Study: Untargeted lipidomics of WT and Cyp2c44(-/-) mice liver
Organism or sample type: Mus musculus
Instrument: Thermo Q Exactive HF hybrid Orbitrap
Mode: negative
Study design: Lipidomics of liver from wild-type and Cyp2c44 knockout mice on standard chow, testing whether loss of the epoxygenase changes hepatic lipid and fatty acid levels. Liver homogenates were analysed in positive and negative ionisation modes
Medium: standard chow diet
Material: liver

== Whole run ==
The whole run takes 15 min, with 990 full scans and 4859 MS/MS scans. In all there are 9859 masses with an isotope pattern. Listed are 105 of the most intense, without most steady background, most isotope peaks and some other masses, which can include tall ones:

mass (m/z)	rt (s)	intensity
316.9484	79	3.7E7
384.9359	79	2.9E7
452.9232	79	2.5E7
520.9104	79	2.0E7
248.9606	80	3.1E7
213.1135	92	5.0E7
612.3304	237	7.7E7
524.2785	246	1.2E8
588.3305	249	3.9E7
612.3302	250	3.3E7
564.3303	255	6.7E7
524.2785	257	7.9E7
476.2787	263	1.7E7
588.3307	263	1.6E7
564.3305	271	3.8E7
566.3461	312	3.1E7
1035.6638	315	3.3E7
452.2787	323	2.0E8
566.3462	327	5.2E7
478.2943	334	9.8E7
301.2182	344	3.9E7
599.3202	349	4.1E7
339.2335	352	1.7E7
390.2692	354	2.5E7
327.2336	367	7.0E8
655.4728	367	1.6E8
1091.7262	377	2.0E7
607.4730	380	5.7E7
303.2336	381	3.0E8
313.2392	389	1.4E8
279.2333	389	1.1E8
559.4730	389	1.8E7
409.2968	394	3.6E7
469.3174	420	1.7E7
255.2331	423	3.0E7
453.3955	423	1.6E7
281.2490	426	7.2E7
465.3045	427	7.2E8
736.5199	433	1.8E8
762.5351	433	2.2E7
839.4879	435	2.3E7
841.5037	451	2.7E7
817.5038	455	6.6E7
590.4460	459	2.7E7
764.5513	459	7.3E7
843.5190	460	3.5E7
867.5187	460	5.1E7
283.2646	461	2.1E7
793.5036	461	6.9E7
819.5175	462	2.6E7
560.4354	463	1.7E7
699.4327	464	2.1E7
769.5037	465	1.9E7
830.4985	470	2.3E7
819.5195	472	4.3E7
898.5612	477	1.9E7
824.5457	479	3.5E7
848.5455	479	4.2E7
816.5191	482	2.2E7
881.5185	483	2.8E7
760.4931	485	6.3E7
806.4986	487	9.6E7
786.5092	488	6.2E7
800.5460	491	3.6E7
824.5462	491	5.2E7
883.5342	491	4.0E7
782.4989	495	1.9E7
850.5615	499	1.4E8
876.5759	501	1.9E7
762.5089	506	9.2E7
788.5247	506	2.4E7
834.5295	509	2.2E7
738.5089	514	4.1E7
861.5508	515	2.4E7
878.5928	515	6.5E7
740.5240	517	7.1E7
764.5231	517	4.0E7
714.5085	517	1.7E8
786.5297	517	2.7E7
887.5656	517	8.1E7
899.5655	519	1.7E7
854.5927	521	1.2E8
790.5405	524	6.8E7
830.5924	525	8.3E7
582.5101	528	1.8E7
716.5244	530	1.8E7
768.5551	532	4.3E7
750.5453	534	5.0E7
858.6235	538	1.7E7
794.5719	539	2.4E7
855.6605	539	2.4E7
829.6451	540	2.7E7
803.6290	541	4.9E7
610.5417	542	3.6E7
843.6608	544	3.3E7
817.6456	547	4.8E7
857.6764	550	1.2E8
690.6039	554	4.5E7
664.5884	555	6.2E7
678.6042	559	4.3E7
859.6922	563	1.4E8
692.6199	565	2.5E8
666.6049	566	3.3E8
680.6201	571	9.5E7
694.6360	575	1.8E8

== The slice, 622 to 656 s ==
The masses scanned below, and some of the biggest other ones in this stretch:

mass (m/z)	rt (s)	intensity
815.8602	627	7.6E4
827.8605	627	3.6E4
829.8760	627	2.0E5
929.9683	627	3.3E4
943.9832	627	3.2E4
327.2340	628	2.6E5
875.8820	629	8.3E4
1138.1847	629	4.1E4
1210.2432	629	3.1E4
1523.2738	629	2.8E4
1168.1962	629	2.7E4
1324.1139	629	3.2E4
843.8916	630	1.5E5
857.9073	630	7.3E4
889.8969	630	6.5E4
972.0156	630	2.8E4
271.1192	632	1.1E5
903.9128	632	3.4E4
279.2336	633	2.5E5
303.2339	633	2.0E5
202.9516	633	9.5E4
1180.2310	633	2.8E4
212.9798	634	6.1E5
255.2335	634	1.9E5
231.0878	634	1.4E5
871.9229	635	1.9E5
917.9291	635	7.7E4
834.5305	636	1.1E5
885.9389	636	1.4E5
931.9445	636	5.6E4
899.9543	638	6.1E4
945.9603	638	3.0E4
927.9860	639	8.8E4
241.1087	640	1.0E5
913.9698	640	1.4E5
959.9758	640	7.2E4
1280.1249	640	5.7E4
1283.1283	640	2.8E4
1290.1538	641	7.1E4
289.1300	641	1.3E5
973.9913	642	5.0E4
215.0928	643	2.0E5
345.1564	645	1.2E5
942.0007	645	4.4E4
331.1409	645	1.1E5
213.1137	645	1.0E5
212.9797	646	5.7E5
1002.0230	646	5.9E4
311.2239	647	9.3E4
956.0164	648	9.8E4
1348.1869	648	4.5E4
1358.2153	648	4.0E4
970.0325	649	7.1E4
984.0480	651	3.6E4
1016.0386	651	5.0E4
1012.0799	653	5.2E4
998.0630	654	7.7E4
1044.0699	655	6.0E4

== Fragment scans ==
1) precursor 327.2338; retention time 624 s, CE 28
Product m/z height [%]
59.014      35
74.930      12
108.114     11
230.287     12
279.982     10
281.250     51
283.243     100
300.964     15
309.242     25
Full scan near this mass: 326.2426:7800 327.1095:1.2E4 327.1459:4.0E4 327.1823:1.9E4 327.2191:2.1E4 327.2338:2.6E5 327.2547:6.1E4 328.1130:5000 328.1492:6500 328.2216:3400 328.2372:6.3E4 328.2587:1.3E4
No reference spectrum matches. No formula scored well. Neutral losses: CO2 to 283.243. Fragments with one fitting formula: 59.014 C2H3O2-.

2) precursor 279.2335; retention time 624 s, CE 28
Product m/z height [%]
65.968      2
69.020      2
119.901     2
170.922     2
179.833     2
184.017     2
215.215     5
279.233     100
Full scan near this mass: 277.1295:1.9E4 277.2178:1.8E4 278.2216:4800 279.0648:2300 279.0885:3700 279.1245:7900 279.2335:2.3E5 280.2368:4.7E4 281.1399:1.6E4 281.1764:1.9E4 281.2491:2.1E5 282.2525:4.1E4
Ion formula probably C18H31O2-. Possibly formed in the source.

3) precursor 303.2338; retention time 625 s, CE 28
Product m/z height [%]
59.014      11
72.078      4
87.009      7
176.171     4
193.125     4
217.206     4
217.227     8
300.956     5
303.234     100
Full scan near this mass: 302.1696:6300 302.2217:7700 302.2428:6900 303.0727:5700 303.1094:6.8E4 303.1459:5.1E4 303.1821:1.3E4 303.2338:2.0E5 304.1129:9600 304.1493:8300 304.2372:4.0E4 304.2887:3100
Ion formula probably C20H31O2-. This scan alone may not settle the call.

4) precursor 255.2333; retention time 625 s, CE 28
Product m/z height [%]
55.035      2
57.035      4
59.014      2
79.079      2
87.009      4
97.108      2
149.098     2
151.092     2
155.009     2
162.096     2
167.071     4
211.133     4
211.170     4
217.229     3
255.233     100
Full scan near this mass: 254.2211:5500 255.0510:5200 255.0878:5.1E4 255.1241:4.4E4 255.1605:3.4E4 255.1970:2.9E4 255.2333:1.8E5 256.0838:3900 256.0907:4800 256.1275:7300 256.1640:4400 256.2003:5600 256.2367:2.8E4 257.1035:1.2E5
Ion formula probably C16H31O2-.

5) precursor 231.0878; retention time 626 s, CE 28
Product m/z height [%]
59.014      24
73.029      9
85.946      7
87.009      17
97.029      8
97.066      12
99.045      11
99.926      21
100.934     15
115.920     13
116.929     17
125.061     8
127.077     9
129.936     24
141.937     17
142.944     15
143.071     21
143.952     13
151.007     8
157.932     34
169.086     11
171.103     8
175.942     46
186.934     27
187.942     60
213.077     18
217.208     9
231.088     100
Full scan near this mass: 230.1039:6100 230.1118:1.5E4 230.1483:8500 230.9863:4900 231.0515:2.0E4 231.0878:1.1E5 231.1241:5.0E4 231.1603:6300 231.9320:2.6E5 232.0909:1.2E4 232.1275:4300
The ion is C10H15O6-. This scan alone may not settle the call. Much of the strong signal is not assigned to this ion.

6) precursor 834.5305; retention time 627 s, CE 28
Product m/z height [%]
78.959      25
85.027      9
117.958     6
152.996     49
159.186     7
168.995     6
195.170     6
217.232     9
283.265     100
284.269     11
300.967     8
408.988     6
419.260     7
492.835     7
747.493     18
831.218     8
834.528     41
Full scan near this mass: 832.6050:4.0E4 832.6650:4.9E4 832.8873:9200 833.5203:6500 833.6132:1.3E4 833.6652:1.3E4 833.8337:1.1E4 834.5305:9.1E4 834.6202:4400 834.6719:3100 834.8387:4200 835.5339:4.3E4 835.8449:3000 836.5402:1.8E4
The ion is C46H77NO10P-. This scan alone may not settle the call.
Fragment ions:
m/z 78.959 O3P-
m/z 152.996 C3H6O5P-
m/z 283.265 C18H35O2-
m/z 419.260 C28H35O3-
m/z 834.528 precursor

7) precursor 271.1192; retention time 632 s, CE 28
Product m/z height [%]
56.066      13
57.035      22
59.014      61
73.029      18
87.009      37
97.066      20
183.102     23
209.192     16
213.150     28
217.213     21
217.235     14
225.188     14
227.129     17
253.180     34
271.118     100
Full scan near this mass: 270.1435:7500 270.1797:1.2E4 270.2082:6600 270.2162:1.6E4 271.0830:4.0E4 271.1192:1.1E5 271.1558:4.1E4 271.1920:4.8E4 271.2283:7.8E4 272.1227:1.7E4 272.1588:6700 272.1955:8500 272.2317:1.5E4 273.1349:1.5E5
The ion is C13H19O6-.
Fragment ions:
m/z 57.035 C3H5O-
m/z 59.014 C2H3O2-
m/z 73.029 C3H5O2-
m/z 87.009 C3H3O3-
m/z 97.066 C6H9O-
m/z 183.102 C10H15O3-
m/z 227.129 C12H19O4-
m/z 271.118 precursor

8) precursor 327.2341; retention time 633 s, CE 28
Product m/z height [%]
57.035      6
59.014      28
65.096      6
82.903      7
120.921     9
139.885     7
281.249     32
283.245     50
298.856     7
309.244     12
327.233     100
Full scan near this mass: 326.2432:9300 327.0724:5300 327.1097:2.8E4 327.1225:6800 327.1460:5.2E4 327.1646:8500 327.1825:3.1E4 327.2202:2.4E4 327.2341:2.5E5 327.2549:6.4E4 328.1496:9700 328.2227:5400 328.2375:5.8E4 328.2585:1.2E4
The ion is C22H31O2-. Possibly formed in the source.

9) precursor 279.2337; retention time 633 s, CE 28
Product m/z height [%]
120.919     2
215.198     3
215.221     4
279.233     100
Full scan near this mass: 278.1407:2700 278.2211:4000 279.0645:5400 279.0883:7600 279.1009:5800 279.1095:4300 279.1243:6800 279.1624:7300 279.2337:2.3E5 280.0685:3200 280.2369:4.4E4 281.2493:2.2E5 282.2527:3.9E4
Ion formula probably C18H31O2-. Possibly formed in the source.

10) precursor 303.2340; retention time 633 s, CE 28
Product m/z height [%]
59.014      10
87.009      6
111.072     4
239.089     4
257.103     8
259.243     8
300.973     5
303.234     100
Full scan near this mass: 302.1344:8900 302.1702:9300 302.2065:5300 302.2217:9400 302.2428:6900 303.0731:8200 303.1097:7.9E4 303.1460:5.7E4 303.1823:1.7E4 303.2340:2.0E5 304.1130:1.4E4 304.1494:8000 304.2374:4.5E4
The ion is C20H31O2-. This scan alone may not settle the call.

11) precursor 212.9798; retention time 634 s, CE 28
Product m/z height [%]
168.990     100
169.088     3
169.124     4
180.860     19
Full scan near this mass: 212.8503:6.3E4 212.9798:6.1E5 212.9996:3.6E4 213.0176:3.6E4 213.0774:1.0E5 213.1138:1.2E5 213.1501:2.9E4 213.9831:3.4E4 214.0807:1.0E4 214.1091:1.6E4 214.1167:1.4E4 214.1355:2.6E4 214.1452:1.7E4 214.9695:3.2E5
[M-H]- of C4HF7O2; best candidate, uncertain: PFBA, O=C(O)C(F)(F)C(F)(F)C(F)(F)F.
Structure candidates for C4HF7O2 [M-H]-, most likely first:
0.58 PFBA, O=C(O)C(F)(F)C(F)(F)C(F)(F)F
0.42 other
Fragment ions:
m/z 168.990 C3F7-

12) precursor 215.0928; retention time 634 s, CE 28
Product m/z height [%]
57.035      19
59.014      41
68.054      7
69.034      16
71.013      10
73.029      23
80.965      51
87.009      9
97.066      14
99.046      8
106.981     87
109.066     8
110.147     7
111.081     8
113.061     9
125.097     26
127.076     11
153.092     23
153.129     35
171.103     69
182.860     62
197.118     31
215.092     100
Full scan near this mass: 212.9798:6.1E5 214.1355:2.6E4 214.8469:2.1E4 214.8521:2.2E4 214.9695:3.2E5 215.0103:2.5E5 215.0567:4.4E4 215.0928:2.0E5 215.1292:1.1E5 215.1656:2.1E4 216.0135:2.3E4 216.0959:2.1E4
The ion is C10H15O5-. The spectrum may be mixed.
Fragment ions:
m/z 57.035 C3H5O-
m/z 59.014 C2H3O2-
m/z 69.034 C4H5O-
m/z 71.013 C3H3O2-
m/z 73.029 C3H5O2-
m/z 87.009 C3H3O3-
m/z 97.066 C6H9O-
m/z 99.046 C5H7O2-
m/z 109.066 C7H9O-
m/z 111.081 C7H11O-
m/z 113.061 C6H9O2-
m/z 125.097 C8H13O-
m/z 127.076 C7H11O2-
m/z 153.092 C9H13O2-
m/z 171.103 C9H15O3-
m/z 215.092 precursor

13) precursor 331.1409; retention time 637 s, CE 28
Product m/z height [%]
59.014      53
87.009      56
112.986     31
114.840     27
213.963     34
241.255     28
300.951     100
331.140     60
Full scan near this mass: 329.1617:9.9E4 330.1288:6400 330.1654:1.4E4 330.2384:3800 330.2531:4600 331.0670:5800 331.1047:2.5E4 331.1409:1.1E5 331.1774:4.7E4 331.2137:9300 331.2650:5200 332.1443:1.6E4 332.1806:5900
Ion formula probably C15H23O8-. This scan alone may not settle the call.

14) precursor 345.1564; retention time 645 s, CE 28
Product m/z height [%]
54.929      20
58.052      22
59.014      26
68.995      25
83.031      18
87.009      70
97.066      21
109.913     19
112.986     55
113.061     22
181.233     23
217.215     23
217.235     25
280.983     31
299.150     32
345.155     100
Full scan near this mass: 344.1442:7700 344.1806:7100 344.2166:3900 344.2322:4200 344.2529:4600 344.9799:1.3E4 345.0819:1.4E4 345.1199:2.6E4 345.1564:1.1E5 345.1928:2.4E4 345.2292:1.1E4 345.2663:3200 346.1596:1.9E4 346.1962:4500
Ion formula probably C16H25O8-.

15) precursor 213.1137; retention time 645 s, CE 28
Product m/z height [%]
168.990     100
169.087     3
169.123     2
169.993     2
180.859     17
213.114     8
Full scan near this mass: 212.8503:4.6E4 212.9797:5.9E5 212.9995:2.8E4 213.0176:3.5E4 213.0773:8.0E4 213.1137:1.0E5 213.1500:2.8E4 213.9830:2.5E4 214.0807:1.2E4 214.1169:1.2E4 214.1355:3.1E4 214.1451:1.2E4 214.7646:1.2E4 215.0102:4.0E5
Ion formula probably C11H17O4-. This ion alone may not settle the call. Much of the strong signal is not assigned to this ion. The spectrum may be mixed.

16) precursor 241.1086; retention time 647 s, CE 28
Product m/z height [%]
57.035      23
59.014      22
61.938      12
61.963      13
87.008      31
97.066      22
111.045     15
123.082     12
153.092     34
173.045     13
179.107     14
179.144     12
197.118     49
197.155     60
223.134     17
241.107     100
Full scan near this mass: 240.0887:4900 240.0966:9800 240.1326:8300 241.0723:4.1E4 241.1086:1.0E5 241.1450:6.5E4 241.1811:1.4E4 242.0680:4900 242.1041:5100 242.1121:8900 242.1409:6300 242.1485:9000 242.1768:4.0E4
Ion formula probably C12H17O5-. The spectrum may be mixed.
Fragment ions:
m/z 57.035 C3H5O-
m/z 59.014 C2H3O2-
m/z 87.008 C3H3O3-
m/z 97.066 C6H9O-
m/z 111.045 C6H7O2-
m/z 123.082 C8H11O-
m/z 153.092 C9H13O2-
m/z 173.045 C7H9O5-
m/z 179.107 C11H15O2-
m/z 197.118 C11H17O3-
m/z 241.107 precursor

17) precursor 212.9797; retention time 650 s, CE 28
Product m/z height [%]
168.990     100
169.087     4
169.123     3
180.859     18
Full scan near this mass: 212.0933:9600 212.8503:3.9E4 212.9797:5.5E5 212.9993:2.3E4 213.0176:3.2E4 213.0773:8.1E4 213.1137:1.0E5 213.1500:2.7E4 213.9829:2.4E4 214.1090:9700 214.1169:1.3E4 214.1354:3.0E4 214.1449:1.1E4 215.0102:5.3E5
[M-H]- of C4HF7O2; best candidate, uncertain: PFBA, O=C(O)C(F)(F)C(F)(F)C(F)(F)F. Class: Alkyl halides.
Structure candidates for C4HF7O2 [M-H]-, most likely first:
0.58 PFBA, O=C(O)C(F)(F)C(F)(F)C(F)(F)F
0.42 other
Fragment ions:
m/z 168.990 C3F7-

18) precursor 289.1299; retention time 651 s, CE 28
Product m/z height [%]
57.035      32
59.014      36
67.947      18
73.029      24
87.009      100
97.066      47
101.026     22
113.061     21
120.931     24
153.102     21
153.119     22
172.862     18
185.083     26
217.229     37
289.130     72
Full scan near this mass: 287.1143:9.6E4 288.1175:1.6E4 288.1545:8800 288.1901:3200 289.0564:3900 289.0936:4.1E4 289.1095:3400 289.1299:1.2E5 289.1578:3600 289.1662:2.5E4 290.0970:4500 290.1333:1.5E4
Ion formula probably C13H21O7-.
Fragment ions:
m/z 57.035 C3H5O-
m/z 59.014 C2H3O2-
m/z 73.029 C3H5O2-
m/z 87.009 C3H3O3-
m/z 97.066 C6H9O-
m/z 113.061 C6H9O2-
m/z 185.083 C9H13O4-
m/z 289.130 precursor

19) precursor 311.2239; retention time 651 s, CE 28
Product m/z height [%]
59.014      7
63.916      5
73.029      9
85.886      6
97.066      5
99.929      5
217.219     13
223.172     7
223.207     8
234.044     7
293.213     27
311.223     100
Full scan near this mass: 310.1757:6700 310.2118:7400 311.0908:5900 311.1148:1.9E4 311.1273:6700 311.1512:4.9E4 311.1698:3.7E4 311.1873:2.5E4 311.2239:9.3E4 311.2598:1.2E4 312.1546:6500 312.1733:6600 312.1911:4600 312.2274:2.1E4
The ion is C18H31O4-.
Fragment ions:
m/z 59.014 C2H3O2-
m/z 73.029 C3H5O2-
m/z 97.066 C6H9O-
m/z 223.207 C15H27O-
m/z 293.213 C18H29O3-
m/z 311.223 precursor

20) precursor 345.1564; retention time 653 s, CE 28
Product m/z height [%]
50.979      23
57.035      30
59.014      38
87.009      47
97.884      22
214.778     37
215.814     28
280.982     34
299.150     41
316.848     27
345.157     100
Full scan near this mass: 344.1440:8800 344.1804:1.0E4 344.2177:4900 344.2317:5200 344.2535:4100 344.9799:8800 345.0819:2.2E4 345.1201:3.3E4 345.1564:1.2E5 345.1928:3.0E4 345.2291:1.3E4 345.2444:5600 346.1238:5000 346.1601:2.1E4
Ion formula probably C16H25O8-.

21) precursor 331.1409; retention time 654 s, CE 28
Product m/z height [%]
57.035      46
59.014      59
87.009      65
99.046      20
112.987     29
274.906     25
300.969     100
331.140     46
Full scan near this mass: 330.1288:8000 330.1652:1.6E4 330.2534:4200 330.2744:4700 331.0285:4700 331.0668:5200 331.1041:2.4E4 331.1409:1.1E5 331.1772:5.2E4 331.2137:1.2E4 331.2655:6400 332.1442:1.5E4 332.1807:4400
Ion formula probably C15H23O8-. This ion alone may not settle the call. The spectrum may be mixed.
Fragment ions:
m/z 57.035 C3H5O-
m/z 59.014 C2H3O2-
m/z 87.009 C3H3O3-
m/z 99.046 C5H7O2-
m/z 331.140 precursor

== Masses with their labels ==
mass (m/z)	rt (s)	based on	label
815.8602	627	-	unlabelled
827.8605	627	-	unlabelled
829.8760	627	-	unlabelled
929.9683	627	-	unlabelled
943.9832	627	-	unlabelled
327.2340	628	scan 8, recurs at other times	probably C22H31O2- (perhaps background, or a peak's tail)
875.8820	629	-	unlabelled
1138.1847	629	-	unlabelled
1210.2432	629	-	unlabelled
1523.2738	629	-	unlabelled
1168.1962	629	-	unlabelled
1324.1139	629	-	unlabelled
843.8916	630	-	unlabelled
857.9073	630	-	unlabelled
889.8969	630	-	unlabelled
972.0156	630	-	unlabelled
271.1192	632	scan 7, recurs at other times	C13H19O6- (perhaps background, or a peak's tail)
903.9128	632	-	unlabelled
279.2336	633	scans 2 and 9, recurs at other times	tentatively C18H31O2- (perhaps background, or a peak's tail)
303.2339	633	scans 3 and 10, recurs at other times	tentatively C20H31O2- (perhaps background, or a peak's tail)
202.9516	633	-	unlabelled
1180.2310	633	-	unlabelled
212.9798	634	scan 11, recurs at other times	tentatively PFBA, C4HF7O2 [M-H]-, usually a lab contaminant (perhaps background, or a peak's tail)
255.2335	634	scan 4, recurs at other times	tentatively C16H31O2- (perhaps background, or a peak's tail)
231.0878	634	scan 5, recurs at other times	probably C10H15O6- (the spectrum may be mixed) (perhaps background, or a peak's tail)
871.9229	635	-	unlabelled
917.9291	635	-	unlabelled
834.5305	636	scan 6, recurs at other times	probably C46H77NO10P- (perhaps background, or a peak's tail)
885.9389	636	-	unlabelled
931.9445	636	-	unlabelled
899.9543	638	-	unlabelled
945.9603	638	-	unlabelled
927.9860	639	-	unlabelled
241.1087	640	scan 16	tentatively C12H17O5- (the spectrum may be mixed)
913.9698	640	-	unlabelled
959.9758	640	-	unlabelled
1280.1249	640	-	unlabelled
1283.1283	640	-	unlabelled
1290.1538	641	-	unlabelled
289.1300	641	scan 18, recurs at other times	tentatively C13H21O7- (perhaps background, or a peak's tail)
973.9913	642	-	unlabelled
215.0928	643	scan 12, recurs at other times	C10H15O5- (the spectrum may be mixed) (perhaps background, or a peak's tail)
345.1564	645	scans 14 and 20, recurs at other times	tentatively C16H25O8- (perhaps background, or a peak's tail)
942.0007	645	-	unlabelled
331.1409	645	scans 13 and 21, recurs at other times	tentatively C15H23O8- (perhaps background, or a peak's tail)
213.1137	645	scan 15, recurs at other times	tentatively C11H17O4- (the spectrum may be mixed) (perhaps background, or a peak's tail)
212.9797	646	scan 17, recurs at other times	tentatively PFBA, C4HF7O2 [M-H]-, usually a lab contaminant (perhaps background, or a peak's tail)
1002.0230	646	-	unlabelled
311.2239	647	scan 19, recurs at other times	C18H31O4- (perhaps background, or a peak's tail)
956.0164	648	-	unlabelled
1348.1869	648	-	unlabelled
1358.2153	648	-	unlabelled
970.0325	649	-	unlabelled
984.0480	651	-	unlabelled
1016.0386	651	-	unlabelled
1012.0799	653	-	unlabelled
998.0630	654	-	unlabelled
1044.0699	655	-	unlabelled